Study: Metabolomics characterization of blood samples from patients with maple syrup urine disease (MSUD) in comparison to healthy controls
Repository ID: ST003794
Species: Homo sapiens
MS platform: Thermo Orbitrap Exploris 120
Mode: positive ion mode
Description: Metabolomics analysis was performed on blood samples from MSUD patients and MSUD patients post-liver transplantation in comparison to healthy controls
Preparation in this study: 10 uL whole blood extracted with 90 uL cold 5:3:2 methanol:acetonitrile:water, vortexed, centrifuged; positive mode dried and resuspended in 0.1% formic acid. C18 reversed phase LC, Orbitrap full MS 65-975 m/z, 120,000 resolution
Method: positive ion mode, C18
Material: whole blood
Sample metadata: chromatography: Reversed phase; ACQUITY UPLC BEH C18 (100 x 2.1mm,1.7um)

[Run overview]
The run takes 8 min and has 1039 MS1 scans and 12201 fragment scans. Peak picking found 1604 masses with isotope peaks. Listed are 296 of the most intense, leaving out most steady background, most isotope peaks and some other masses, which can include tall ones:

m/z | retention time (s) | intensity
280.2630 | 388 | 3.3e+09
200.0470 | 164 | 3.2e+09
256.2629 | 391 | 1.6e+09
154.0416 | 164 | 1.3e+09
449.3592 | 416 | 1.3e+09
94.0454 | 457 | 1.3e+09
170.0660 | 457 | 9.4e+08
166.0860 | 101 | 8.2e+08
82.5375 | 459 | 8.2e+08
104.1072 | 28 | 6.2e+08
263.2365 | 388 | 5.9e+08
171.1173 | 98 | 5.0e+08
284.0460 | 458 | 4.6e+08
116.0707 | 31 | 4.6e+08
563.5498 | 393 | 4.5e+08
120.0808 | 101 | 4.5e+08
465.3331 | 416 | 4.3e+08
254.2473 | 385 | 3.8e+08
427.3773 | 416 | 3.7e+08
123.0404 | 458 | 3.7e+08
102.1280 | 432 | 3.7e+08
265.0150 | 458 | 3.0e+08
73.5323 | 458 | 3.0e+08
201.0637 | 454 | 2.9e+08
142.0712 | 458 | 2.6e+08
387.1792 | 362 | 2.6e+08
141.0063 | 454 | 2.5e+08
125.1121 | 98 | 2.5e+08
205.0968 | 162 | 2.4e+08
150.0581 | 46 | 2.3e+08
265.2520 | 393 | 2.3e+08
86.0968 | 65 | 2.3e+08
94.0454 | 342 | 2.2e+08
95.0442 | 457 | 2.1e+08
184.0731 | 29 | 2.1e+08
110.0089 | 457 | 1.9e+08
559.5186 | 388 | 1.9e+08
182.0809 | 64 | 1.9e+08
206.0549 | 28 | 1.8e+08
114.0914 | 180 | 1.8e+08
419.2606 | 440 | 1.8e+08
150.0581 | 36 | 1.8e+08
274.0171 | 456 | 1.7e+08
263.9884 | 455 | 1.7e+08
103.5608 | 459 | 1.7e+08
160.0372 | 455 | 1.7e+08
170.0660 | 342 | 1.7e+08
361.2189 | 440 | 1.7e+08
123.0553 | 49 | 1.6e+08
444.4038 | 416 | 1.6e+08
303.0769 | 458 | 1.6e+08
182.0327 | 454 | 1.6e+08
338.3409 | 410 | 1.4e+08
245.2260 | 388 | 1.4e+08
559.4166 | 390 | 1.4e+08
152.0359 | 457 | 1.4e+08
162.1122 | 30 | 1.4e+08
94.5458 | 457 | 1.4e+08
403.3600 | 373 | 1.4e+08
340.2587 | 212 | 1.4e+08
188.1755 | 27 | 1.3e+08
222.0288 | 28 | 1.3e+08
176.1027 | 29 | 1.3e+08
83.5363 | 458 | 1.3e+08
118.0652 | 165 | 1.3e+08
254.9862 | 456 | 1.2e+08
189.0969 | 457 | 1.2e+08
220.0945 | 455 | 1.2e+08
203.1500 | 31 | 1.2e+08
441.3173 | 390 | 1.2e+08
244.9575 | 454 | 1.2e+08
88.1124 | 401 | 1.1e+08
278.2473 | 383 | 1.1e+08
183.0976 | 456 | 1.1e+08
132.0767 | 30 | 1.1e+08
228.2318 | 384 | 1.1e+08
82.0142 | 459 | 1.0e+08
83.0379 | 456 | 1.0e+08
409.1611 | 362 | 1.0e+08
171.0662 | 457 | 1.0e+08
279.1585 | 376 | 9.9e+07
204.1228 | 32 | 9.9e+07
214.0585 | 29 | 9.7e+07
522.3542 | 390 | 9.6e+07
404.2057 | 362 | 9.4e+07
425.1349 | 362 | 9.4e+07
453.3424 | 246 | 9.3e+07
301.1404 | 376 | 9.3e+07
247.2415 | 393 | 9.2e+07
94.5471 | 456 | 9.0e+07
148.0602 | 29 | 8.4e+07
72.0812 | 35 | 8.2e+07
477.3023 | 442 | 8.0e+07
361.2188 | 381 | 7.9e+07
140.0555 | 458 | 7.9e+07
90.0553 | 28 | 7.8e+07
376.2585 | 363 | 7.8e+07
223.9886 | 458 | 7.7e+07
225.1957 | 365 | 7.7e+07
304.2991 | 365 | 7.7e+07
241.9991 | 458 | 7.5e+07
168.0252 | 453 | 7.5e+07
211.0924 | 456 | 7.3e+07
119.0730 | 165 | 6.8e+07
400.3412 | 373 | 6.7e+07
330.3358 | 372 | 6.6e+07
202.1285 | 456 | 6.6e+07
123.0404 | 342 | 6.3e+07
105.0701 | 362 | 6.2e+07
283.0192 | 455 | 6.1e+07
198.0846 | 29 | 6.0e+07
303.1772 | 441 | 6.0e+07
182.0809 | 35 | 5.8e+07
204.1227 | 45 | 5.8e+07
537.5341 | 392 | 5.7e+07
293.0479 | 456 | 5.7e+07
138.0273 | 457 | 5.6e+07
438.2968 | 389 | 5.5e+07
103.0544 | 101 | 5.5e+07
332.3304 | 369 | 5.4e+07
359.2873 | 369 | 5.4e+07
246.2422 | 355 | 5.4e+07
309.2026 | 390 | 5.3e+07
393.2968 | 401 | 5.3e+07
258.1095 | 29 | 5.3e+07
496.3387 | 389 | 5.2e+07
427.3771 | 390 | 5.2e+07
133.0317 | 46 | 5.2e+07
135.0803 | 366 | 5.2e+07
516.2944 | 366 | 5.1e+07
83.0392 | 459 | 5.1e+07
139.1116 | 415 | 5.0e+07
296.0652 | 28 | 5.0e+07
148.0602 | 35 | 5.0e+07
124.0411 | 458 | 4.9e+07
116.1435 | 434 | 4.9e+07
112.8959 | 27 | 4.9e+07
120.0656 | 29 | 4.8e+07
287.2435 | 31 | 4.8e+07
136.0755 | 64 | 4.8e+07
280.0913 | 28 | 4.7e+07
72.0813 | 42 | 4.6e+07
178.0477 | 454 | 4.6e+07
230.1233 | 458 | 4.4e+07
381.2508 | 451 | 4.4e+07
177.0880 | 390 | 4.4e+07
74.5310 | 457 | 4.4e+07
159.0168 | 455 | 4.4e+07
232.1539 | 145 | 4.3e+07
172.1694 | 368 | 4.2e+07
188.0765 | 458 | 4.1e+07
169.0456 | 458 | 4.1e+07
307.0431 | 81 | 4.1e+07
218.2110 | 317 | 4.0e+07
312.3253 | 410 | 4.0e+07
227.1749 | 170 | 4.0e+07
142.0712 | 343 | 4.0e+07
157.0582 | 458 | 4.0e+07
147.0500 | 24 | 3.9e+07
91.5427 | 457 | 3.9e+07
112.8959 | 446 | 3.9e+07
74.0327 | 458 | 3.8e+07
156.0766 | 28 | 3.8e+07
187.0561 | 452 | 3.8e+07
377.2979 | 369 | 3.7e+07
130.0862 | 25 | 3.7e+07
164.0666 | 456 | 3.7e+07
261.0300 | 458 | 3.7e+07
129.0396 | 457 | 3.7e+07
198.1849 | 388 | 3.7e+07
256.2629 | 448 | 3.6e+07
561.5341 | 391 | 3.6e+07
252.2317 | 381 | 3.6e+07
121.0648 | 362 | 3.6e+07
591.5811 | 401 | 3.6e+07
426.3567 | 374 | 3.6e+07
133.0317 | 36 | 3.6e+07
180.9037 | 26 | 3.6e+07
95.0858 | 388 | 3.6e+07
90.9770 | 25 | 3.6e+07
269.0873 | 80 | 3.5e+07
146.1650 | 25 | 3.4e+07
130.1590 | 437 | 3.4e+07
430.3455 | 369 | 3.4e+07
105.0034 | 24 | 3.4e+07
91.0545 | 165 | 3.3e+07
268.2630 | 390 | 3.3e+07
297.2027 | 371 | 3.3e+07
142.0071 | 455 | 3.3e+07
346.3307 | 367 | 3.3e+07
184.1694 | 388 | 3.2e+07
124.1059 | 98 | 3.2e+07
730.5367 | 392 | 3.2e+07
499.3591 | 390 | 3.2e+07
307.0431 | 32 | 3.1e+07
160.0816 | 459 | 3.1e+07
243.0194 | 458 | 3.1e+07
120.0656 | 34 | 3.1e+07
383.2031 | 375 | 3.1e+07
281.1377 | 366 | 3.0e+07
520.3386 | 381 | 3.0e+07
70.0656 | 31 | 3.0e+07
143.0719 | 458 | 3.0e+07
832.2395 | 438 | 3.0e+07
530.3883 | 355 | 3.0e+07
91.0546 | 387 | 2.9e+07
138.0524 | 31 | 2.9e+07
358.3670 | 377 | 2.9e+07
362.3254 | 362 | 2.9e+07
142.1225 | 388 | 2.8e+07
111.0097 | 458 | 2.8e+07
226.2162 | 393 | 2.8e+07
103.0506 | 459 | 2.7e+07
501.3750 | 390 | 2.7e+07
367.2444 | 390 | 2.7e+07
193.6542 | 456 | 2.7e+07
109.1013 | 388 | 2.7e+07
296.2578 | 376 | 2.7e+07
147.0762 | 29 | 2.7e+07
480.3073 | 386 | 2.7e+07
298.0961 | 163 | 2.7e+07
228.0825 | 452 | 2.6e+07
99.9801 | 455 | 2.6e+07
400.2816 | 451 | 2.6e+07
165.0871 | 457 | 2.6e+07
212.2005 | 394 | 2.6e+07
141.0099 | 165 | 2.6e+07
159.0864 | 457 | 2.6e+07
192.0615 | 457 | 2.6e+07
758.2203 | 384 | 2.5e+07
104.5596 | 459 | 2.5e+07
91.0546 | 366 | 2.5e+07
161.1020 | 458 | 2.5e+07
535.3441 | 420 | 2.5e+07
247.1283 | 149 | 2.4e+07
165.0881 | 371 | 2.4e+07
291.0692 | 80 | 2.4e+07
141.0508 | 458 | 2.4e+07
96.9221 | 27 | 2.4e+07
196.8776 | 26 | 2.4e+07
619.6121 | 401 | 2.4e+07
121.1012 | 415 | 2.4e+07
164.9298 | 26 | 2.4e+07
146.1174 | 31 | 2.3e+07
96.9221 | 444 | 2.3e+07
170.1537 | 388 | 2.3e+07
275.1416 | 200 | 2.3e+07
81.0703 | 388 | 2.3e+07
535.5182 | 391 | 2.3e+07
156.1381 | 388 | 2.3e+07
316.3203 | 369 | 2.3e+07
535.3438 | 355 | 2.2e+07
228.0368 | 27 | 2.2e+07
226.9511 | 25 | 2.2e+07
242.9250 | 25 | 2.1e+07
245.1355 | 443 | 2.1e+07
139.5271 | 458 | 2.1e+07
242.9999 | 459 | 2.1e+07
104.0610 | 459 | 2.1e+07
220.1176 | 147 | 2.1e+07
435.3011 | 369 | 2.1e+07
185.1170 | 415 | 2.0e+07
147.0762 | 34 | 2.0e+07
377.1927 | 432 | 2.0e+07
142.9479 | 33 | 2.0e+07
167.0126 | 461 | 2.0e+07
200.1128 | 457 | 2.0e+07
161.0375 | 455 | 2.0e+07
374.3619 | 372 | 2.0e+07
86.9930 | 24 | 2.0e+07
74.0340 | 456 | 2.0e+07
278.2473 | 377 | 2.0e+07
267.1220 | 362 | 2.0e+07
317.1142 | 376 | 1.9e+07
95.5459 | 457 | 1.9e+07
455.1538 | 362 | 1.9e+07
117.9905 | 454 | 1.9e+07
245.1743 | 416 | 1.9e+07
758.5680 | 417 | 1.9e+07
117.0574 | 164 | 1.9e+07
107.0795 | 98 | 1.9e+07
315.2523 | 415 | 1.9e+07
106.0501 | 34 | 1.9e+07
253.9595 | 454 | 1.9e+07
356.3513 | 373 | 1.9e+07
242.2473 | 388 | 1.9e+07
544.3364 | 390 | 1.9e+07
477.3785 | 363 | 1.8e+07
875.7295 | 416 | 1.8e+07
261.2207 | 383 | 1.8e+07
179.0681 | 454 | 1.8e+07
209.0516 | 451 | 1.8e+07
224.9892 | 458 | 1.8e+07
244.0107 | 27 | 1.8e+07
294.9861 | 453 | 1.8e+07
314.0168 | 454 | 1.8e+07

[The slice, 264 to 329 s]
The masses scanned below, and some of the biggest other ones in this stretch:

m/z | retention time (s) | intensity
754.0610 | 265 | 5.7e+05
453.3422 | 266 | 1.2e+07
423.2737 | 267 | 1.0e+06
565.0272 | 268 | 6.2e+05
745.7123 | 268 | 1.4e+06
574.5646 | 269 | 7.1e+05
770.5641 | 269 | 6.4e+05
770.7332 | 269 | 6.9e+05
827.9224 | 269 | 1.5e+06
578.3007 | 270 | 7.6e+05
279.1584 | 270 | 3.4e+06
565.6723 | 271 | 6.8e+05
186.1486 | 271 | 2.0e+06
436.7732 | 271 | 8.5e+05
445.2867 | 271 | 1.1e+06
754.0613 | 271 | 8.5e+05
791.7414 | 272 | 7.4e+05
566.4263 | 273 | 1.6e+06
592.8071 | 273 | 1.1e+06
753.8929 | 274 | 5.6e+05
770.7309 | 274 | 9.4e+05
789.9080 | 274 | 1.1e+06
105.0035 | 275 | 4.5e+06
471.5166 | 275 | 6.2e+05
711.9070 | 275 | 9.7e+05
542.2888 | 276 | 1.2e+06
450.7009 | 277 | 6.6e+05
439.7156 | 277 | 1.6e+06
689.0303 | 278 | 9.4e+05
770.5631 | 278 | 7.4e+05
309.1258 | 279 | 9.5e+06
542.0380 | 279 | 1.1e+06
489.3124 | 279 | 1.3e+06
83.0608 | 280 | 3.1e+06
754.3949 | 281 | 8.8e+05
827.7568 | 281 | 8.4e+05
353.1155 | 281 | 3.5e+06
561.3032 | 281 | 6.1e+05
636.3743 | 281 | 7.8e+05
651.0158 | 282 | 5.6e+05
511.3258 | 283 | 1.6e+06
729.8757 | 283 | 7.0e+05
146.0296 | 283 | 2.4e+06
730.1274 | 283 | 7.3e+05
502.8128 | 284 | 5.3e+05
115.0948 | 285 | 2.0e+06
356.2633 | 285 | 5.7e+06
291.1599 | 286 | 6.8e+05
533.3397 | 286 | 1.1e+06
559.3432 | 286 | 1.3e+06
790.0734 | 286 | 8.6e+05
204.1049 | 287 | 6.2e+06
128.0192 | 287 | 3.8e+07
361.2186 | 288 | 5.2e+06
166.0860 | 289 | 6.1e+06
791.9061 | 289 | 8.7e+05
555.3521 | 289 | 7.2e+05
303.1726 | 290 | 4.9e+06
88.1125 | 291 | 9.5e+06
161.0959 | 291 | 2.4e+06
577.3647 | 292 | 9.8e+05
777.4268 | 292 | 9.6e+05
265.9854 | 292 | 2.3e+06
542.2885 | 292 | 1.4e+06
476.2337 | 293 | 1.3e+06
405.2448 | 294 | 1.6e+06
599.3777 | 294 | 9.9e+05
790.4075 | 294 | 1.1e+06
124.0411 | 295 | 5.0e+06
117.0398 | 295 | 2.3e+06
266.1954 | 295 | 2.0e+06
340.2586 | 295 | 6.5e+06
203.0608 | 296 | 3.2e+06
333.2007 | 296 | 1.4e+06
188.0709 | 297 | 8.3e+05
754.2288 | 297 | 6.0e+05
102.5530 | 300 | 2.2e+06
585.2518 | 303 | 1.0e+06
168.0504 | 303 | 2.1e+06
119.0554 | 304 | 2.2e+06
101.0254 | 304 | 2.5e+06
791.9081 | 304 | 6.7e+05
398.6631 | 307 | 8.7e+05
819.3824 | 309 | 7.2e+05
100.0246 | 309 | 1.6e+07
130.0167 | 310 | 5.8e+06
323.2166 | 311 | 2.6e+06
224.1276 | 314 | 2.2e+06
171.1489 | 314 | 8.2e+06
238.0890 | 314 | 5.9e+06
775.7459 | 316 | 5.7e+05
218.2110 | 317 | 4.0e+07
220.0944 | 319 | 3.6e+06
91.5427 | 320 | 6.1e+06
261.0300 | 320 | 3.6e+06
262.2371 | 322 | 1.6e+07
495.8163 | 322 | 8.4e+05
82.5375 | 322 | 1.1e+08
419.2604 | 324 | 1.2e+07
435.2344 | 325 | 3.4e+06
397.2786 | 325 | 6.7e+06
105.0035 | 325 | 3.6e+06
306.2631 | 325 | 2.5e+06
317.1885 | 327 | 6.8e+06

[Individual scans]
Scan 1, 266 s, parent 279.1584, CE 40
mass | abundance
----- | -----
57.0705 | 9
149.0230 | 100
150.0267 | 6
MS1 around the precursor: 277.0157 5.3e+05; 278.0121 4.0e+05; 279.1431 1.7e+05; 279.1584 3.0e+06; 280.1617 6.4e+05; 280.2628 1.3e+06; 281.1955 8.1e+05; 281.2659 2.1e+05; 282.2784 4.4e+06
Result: Level 2: Dibutyl phthalate | C16H22O4 | [M+H]+ | CCCCOC(=O)c1ccccc1C(=O)OCCCC The spectrum does not separate it from Diisobutyl phthalate (CC(C)COC(=O)c1ccccc1C(=O)OCC(C)C).
Assigned peaks: 149.0230: C8H5O3+; 57.0705: C4H9+

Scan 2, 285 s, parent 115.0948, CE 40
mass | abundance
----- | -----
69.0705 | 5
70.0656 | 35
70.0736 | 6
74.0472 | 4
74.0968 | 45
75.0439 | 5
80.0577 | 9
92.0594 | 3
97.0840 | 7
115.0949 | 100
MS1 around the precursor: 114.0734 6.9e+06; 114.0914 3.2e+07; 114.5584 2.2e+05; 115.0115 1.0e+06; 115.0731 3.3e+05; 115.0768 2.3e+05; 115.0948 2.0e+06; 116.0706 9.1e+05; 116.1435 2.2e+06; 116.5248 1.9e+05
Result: Neutral losses: H2O to 97.0840, H2O + NH3 to 80.0577, CH3NO to 70.0736. Formula: undetermined. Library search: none.

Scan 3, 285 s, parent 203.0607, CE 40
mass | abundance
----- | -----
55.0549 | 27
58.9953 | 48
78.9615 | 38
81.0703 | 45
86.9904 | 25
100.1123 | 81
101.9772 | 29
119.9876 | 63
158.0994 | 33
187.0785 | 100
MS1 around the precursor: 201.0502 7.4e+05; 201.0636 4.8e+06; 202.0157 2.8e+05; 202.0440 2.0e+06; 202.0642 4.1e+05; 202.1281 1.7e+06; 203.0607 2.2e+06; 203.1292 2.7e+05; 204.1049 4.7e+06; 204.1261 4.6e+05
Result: Formula: undetermined. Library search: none.

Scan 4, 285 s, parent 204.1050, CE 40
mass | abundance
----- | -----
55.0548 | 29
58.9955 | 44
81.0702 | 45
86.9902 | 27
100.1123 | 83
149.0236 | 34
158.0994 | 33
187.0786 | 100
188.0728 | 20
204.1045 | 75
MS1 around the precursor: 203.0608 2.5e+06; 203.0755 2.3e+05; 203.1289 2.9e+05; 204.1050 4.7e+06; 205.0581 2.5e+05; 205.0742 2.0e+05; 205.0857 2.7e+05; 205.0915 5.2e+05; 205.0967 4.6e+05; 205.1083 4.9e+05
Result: Likely formula C9H17NO2S ([M+H]+, ion C9H18NO2S+). Confidence 0.97.
Assigned peaks: 204.1045: precursor; 187.0786: C9H15O2S+; 158.0994: C8H16NS+; 100.1123: C6H14N+; 86.9902: C3H3OS+; 81.0702: C6H9+; 58.9955: C2H3S+; 55.0548: C4H7+
Candidates for C9H17NO2S [M+H]+, with the chance of each: 0.27 2-pentyl-1,3-thiazolidine-4-carboxylic acid, CCCCCC1NC(C(=O)O)CS1; 0.12 2-pentan-2-yl-1,3-thiazolidine-4-carboxylic acid, CCCC(C)C1NC(C(=O)O)CS1; 0.04 CC(C)CCC1NC(C(=O)O)CS1 (in silico); 0.03 CCC(C)CC1NC(C(=O)O)CS1 (in silico); 0.54 not listed

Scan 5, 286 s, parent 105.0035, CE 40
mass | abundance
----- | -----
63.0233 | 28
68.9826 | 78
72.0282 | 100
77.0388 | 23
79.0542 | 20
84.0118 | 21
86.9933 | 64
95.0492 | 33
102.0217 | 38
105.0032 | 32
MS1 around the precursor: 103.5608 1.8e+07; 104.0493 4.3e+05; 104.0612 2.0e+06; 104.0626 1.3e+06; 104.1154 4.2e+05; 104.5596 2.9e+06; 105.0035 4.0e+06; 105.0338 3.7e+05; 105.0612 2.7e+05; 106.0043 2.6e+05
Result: Neutral losses: H2O to 86.9933, 2 H2O to 68.9826. Formula: undetermined. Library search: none.

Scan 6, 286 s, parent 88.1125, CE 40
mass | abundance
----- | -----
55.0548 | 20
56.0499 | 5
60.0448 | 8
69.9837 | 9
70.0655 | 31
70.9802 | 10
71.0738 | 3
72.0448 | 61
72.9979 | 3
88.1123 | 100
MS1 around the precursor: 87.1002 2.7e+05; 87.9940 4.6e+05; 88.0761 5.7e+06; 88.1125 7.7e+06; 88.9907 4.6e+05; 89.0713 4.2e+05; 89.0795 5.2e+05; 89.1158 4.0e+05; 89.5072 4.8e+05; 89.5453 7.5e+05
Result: Formula: undetermined. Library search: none.

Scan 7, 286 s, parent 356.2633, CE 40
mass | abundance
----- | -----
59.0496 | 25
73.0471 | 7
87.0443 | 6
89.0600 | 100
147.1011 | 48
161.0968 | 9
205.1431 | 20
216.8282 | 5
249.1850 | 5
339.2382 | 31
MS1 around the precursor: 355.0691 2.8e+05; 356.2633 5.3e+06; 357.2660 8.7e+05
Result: Likely formula C16H34O7 ([M+NH4]+, ion C16H38NO7+). Confidence 0.93.
Assigned peaks: 339.2382: C16H35O7+; 161.0968: C11H13O+; 147.1011: C7H15O3+; 89.0600: C4H9O2+; 87.0443: C4H7O2+; 59.0496: C3H7O+
Candidates for C16H34O7 [M+NH4]+, with the chance of each: 0.11 CC(O)COC(C)COC(C)COC(C)COCCOCCO; 0.04 CC(CO)OCC(C)OCC(C)OCC(C)OCCOCCO (in silico); 0.85 not listed

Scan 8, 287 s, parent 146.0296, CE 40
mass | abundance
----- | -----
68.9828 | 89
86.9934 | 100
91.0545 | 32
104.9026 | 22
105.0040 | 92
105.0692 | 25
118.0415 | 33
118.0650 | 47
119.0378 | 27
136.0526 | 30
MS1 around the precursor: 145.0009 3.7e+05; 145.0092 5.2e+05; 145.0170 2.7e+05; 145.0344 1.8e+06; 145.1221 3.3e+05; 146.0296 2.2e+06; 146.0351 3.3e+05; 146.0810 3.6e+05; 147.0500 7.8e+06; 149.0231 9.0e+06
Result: Probably not a sample metabolite as such: magnesium adduct ion, MgC3H8NO4+. Confidence 0.61.

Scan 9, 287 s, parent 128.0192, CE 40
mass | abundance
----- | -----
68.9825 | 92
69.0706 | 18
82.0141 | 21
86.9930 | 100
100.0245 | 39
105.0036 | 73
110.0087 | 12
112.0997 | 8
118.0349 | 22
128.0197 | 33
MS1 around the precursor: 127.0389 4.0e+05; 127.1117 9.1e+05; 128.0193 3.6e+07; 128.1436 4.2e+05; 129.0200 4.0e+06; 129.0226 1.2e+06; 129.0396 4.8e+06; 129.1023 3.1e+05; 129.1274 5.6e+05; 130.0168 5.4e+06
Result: Probably not a sample metabolite as such: magnesium adduct ion, MgC3H6NO3+. Confidence 0.82.

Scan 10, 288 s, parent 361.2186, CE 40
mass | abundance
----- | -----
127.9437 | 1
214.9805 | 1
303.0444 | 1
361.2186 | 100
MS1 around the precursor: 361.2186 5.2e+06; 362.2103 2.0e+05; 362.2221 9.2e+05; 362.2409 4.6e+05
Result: The ion is C16H34NaO7+. This ion alone may not settle the call.

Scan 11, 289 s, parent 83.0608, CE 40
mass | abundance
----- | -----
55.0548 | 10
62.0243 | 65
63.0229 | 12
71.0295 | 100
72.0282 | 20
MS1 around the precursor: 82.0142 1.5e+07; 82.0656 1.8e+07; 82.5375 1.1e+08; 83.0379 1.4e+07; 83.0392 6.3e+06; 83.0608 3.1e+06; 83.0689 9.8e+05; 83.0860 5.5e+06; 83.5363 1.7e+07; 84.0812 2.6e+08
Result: Small ions: 55.0548 C4H7+. Formula: undetermined. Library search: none. The spectrum may be mixed.

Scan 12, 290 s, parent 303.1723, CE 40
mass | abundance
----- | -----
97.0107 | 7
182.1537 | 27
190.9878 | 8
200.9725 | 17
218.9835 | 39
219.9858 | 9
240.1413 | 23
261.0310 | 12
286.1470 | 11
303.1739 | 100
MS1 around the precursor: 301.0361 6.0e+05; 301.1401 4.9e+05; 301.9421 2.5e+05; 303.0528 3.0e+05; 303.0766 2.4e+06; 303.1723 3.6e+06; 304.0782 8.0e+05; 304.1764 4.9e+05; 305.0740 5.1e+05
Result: Neutral losses: NH3 to 286.1470. Formula: undetermined. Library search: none.

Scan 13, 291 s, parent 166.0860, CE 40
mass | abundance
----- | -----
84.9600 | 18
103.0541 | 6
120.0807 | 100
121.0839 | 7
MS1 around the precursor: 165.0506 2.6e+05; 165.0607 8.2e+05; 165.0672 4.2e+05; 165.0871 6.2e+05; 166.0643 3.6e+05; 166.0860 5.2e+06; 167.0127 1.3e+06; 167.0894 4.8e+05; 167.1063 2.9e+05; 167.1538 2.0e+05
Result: Phenylalanine, C9H11NO2, [M+H]+, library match (level 2). SMILES NC(Cc1ccccc1)C(=O)O.
Assigned peaks: 120.0807: C8H10N+; 103.0541: C8H7+

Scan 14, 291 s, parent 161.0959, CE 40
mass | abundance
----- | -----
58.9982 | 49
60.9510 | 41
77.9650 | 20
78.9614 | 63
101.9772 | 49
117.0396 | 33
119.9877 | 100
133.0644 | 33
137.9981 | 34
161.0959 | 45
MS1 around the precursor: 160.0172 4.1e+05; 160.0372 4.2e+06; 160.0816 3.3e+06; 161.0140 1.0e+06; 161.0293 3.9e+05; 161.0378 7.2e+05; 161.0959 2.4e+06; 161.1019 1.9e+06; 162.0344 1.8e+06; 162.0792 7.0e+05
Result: Tentative composition C11H13O+. Much of the strong signal is not assigned to this ion. The spectrum may be mixed.

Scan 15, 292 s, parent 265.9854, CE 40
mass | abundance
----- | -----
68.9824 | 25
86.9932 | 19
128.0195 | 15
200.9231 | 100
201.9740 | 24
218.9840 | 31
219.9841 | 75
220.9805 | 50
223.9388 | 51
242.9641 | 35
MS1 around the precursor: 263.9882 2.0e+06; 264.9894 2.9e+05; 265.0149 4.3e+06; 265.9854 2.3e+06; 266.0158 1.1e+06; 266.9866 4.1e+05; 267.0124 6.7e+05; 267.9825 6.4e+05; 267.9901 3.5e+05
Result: Likely inorganic or metal-containing ion. Confidence 0.80.

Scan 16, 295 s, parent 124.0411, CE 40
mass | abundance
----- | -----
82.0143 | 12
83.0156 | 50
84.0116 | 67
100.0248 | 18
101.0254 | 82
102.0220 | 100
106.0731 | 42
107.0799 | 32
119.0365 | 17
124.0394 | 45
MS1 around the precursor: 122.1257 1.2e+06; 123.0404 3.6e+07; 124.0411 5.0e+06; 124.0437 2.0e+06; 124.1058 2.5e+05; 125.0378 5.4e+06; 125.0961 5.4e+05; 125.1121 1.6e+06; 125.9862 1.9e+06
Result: Formula: undetermined. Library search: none.

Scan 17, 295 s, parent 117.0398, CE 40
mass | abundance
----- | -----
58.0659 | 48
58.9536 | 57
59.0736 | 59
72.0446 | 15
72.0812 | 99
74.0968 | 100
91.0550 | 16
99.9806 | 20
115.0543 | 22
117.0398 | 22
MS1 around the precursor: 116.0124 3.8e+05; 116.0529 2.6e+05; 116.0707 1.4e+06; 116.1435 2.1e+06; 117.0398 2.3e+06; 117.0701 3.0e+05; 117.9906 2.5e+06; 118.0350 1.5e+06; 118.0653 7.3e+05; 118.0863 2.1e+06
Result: Formula: undetermined. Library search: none.

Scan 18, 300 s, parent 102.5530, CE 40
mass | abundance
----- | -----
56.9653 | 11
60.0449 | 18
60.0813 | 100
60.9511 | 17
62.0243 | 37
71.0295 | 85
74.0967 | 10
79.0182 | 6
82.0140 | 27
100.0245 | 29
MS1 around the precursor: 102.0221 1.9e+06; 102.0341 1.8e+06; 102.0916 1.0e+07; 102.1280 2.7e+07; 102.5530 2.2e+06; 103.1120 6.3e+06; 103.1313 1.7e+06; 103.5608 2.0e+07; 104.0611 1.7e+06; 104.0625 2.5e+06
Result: Formula: undetermined. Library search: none. The spectrum may be mixed.

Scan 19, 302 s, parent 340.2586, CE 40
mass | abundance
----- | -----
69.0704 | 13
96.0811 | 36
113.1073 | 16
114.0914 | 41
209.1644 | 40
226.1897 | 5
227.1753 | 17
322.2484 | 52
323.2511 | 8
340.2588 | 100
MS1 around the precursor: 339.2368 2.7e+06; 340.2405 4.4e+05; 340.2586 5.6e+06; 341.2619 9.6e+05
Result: Likely O=C1CCCCCNC(=O)CCCCCNC(=O)CCCCCN1 (C18H33N3O3, [M+H]+). Confidence 0.75.
Assigned peaks: 340.2588: precursor; 322.2484: C18H32N3O2+; 227.1753: C12H23N2O2+; 209.1644: C12H21N2O+; 114.0914: C6H12NO+; 113.1073: C6H13N2+; 96.0811: C6H10N+; 69.0704: C5H9+
Candidates for C18H33N3O3 [M+H]+, with the chance of each: 0.75 O=C1CCCCCNC(=O)CCCCCNC(=O)CCCCCN1; 0.25 not listed

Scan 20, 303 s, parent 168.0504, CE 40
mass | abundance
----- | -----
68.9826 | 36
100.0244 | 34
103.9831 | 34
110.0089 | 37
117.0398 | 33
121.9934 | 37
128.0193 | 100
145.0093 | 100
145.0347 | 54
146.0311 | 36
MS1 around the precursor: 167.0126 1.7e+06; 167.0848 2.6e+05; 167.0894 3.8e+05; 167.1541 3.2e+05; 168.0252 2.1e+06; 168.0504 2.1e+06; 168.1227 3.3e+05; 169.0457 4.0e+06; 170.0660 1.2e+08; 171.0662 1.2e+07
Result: Probably not a sample metabolite as such: magnesium adduct ion, MgC6H10NO3+. Confidence 0.54. The spectrum may be mixed.

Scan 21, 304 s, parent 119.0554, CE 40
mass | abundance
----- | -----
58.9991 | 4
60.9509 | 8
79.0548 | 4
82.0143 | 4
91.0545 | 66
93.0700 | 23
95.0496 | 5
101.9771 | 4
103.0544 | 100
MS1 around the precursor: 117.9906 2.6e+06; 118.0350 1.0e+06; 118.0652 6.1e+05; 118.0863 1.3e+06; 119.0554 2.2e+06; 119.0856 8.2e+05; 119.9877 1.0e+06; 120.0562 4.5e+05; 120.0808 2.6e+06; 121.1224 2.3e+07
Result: Formula: undetermined. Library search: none.

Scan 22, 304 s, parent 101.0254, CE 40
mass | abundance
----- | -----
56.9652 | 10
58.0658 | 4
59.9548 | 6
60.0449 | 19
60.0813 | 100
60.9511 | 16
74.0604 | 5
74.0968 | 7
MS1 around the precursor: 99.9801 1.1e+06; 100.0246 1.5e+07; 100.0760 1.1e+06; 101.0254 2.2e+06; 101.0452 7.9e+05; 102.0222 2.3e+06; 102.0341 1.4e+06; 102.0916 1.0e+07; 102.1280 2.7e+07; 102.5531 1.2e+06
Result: Formula: undetermined. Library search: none.

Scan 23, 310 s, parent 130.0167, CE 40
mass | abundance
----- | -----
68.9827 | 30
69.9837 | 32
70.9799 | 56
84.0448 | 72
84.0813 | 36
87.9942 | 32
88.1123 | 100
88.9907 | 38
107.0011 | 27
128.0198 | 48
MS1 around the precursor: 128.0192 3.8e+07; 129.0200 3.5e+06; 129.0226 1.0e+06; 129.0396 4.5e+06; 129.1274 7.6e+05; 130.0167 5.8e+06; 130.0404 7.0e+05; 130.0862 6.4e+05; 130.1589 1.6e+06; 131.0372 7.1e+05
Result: Formula: undetermined. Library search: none.

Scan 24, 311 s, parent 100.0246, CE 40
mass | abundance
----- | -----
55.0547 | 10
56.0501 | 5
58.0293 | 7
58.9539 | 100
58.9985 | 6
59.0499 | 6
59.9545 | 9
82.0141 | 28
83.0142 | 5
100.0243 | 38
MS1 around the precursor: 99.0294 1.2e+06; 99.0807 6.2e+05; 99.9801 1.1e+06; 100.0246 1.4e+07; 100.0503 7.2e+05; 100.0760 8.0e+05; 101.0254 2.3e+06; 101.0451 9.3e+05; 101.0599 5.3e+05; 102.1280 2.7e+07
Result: Neutral losses: H2O to 82.0141. Formula: undetermined. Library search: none.

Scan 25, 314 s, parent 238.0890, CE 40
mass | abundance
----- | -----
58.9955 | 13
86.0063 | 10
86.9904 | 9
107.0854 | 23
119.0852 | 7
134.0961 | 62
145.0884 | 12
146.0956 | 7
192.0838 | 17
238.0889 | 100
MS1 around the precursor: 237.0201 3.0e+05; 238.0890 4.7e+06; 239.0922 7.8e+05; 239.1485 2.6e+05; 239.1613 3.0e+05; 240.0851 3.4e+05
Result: [M+H]+ of C12H15NO2S; a weak lead is 2-(3,4-dimethylphenyl)-1,3-thiazolidine-4-carboxylic acid, Cc1ccc(C2NC(C(=O)O)CS2)cc1C or something close to it. Confidence 0.51.
Assigned peaks: 238.0889: precursor; 192.0838: C11H14NS+; 146.0956: C10H12N+; 145.0884: C10H11N+•; 134.0961: C9H12N+; 119.0852: C9H11+; 107.0854: C8H11+; 86.9904: C3H3OS+; 86.0063: C3H4NS+; 58.9955: C2H3S+

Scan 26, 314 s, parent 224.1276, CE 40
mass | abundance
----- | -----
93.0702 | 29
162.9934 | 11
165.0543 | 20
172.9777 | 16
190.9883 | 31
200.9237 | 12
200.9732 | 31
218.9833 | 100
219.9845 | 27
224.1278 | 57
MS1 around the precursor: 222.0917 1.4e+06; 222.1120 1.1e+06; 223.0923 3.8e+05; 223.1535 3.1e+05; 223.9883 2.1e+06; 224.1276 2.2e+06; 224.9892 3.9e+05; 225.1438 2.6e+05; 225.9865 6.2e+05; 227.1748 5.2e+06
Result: Tentative composition C12H18NO3+. Much of the strong signal is not assigned to this ion.

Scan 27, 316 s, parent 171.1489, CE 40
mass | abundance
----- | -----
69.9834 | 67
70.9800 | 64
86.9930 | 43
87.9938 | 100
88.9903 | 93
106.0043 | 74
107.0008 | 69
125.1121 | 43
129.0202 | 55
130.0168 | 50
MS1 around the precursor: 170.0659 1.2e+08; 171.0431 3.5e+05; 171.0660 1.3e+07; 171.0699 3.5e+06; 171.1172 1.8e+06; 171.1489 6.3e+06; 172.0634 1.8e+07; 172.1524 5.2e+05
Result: Tentative composition C9H19N2O+. This spectrum alone may not be enough to confirm it. Much of the strong signal is not assigned to this ion. The spectrum may be mixed.

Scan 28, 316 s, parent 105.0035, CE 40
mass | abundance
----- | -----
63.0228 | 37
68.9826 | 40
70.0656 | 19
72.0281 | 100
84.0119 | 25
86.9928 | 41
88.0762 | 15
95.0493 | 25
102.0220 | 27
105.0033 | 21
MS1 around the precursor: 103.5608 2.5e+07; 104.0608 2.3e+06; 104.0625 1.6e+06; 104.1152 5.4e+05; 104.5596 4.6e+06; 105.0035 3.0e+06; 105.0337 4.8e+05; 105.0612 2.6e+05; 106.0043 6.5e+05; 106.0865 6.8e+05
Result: Neutral losses: H2O to 86.9928, 2 H2O to 68.9826. Formula: undetermined. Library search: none. The spectrum may be mixed.

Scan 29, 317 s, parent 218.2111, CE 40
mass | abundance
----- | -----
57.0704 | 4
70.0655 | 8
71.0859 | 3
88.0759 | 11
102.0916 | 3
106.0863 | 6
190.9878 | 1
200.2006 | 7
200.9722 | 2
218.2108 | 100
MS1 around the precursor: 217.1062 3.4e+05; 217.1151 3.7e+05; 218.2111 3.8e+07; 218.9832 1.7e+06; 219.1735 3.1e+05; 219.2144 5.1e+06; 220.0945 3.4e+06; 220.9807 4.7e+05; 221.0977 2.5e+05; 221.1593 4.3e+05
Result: [M+H]+ of C12H27NO2; best candidate, uncertain: 2-[2-hydroxyethyl(octyl)amino]ethanol, CCCCCCCCN(CCO)CCO. Confidence 0.59. Class: Organonitrogen compounds.
Assigned peaks: 218.2108: precursor; 200.2006: C12H26NO+; 106.0863: C4H12NO2+; 102.0916: C5H12NO+; 88.0759: C4H10NO+; 71.0859: C5H11+; 70.0655: C4H8N+; 57.0704: C4H9+
Candidates, with the chance of each: 0.59 2-[2-hydroxyethyl(octyl)amino]ethanol, CCCCCCCCN(CCO)CCO as [M+H]+; 0.07 Dodecanoic acid, CCCCCCCCCCCC(=O)O as [M+NH4]+; 0.34 not listed

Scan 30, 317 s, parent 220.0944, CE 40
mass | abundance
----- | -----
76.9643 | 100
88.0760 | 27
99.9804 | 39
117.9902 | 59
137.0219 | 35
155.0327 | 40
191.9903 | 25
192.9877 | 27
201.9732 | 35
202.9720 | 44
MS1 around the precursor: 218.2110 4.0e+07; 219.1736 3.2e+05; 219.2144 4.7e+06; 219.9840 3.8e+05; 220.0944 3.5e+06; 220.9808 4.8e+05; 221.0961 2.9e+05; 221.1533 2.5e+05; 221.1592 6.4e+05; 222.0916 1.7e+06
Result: Small ions: 88.0760 C4H10NO+. Formula: undetermined. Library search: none.

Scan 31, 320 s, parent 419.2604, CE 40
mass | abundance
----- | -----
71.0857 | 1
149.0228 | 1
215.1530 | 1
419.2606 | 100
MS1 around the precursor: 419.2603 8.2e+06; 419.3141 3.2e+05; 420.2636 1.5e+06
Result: Tentative composition C19H40NaO8+. This ion alone may not settle the call.

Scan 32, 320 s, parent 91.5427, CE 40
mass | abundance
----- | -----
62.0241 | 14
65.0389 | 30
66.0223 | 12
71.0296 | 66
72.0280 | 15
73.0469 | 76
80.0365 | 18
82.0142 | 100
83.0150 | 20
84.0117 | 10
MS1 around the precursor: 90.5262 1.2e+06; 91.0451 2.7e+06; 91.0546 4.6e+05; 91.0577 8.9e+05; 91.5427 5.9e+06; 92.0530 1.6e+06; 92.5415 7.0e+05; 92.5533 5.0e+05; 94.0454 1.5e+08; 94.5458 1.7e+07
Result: Formula: undetermined. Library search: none. The spectrum may be mixed.

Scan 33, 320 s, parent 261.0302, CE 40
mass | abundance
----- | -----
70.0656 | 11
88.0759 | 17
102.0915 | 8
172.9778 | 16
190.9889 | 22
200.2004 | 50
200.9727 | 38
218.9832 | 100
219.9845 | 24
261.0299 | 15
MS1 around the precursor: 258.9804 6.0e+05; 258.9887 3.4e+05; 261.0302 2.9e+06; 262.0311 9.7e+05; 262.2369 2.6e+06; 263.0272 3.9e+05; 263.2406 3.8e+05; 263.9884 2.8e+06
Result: Likely inorganic or metal-containing ion. This scan alone may not settle the call. Confidence 0.78.

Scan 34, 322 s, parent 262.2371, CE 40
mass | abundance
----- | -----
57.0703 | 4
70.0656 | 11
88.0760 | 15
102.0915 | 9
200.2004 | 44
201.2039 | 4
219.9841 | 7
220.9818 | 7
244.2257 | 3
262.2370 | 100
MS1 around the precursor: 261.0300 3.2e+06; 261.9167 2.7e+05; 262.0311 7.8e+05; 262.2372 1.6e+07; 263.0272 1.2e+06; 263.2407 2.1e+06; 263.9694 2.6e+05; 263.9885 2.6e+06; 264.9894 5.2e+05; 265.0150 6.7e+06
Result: [M+H]+ of C14H31NO3; best candidate, uncertain: 2-[2-(2-hydroxyethoxy)ethyl-octylamino]ethanol, CCCCCCCCN(CCO)CCOCCO. Confidence 0.68.
Assigned peaks: 262.2370: precursor; 200.2004: C12H26NO+; 102.0915: C5H12NO+; 88.0760: C4H10NO+; 70.0656: C4H8N+; 57.0703: C4H9+
Candidates for C14H31NO3 [M+H]+, with the chance of each: 0.68 2-[2-(2-hydroxyethoxy)ethyl-octylamino]ethanol, CCCCCCCCN(CCO)CCOCCO; 0.32 not listed

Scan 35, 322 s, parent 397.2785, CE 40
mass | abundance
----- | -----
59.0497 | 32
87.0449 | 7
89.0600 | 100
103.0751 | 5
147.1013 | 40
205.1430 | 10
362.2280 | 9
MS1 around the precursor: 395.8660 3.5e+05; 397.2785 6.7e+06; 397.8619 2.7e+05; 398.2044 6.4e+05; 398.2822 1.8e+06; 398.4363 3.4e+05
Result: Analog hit: PPG (7) | CC(O)COC(C)COC(C)COC(C)COC(C)COC(C)COC(C)CO | [M+H]+ | delta -28.0313 | -C2H4. 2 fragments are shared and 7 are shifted. So [M+H]+ of C19H40O8. Treat the relationship as a lead only.
Assigned peaks: 205.1430: C10H21O4+; 147.1013: C7H15O3+; 89.0600: C4H9O2+; 59.0497: C3H7O+

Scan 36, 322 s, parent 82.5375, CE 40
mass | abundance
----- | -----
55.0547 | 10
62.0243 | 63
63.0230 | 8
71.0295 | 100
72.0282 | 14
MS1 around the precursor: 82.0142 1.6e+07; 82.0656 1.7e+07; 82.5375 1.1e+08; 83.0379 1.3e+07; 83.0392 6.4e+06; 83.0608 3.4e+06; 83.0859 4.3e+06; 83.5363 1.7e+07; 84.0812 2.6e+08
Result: Formula: undetermined. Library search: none.

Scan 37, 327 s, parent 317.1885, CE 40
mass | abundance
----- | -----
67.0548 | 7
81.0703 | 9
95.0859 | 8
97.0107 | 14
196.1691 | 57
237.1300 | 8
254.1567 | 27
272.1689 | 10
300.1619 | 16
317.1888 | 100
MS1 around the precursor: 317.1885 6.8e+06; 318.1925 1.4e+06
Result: Tentative composition C15H29N2O3S+. Confidence 0.88.
Assigned peaks: 317.1888: precursor; 300.1619: C15H26NO3S+; 272.1689: C14H26NO2S+; 254.1567: C14H24NOS+; 237.1300: C14H21OS+; 196.1691: C12H22NO+; 97.0107: C5H5S+; 95.0859: C7H11+; 81.0703: C6H9+; 67.0548: C5H7+

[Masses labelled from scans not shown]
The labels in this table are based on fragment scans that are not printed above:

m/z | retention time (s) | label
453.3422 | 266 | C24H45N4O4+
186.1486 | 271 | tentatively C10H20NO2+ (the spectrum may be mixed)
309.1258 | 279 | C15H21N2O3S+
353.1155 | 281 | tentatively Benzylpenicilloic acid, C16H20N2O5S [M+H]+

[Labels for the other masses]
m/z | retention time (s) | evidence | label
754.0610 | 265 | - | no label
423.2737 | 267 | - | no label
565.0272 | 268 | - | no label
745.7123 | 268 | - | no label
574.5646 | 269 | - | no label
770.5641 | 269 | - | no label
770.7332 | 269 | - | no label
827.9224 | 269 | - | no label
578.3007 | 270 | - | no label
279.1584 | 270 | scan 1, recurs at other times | putatively Dibutyl phthalate or an isomer, C16H22O4 [M+H]+, usually a lab contaminant (perhaps background, or a peak's tail)
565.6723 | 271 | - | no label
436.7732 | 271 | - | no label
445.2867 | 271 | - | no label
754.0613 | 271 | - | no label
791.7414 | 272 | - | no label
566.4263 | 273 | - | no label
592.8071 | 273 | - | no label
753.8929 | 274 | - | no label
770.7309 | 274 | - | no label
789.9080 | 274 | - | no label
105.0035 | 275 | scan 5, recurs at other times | no label (perhaps background, or a peak's tail)
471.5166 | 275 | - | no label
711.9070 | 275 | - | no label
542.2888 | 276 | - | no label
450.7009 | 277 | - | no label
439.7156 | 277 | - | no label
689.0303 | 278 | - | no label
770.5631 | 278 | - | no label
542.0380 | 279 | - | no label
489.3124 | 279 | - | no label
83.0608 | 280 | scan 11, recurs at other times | no label (perhaps background, or a peak's tail)
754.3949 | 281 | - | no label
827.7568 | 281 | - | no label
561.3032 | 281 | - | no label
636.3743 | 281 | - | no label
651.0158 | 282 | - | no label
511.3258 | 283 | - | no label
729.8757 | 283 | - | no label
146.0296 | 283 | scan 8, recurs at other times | probably a magnesium adduct ion (perhaps background, or a peak's tail)
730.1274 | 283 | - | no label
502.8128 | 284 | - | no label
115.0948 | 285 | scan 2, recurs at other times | no label (perhaps background, or a peak's tail)
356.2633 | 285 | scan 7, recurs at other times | probably C16H34O7 [M+NH4]+ (perhaps background, or a peak's tail)
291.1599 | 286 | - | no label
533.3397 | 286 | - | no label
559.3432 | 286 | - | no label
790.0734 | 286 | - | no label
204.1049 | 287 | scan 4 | probably C9H17NO2S [M+H]+
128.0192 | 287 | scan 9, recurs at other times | probably a magnesium adduct ion (perhaps background, or a peak's tail)
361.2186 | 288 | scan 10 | probably C16H34NaO7+
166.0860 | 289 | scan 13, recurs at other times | putatively Phenylalanine, C9H11NO2 [M+H]+ (perhaps background, or a peak's tail)
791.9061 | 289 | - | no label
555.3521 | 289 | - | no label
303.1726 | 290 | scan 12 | no label
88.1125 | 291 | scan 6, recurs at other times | no label (perhaps background, or a peak's tail)
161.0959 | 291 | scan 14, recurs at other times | tentatively C11H13O+ (the spectrum may be mixed) (perhaps background, or a peak's tail)
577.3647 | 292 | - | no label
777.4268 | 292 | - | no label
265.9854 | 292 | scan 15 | probably an inorganic or metal-containing ion
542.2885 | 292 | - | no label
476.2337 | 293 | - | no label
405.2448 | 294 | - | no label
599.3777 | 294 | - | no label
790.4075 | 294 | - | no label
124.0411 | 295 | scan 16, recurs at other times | no label (perhaps background, or a peak's tail)
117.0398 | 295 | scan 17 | no label
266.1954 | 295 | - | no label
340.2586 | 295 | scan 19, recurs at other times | likely O=C1CCCCCNC(=O)CCCCCNC(=O)CCCCCN1, C18H33N3O3 [M+H]+, usually a lab contaminant (perhaps background, or a peak's tail)
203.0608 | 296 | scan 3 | no label
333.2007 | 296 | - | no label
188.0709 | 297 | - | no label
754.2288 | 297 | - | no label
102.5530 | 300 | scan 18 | no label
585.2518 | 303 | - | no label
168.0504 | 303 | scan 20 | probably a magnesium adduct ion
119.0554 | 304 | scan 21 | no label
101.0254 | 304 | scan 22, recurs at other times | no label (perhaps background, or a peak's tail)
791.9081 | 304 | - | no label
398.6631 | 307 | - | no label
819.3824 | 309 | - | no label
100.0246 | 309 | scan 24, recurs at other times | no label (perhaps background, or a peak's tail)
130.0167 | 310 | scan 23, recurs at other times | no label (perhaps background, or a peak's tail)
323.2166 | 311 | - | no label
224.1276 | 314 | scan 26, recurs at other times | tentatively C12H18NO3+ (the spectrum may be mixed) (perhaps background, or a peak's tail)
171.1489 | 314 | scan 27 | tentatively C9H19N2O+ (the spectrum may be mixed)
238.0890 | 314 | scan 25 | tentatively 2-(3,4-dimethylphenyl)-1,3-thiazolidine-4-carboxylic acid or an isomer, C12H15NO2S [M+H]+
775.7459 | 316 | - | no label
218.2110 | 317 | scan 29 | tentatively 2-[2-hydroxyethyl(octyl)amino]ethanol, C12H27NO2 [M+H]+, usually a lab contaminant
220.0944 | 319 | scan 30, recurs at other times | no label (perhaps background, or a peak's tail)
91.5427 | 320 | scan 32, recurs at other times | no label (perhaps background, or a peak's tail)
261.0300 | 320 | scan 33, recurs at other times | probably an inorganic or metal-containing ion (perhaps background, or a peak's tail)
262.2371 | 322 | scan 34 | tentatively 2-[2-(2-hydroxyethoxy)ethyl-octylamino]ethanol, C14H31NO3 [M+H]+, usually a lab contaminant
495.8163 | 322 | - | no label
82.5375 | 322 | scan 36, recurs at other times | no label (perhaps background, or a peak's tail)
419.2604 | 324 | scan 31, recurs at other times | tentatively C19H40NaO8+ (perhaps background, or a peak's tail)
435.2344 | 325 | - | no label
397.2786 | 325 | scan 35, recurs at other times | probably C19H40O8 [M+H]+ (perhaps background, or a peak's tail)
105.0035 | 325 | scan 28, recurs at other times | no label (perhaps background, or a peak's tail)
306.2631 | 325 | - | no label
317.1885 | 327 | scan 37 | tentatively C15H29N2O3S+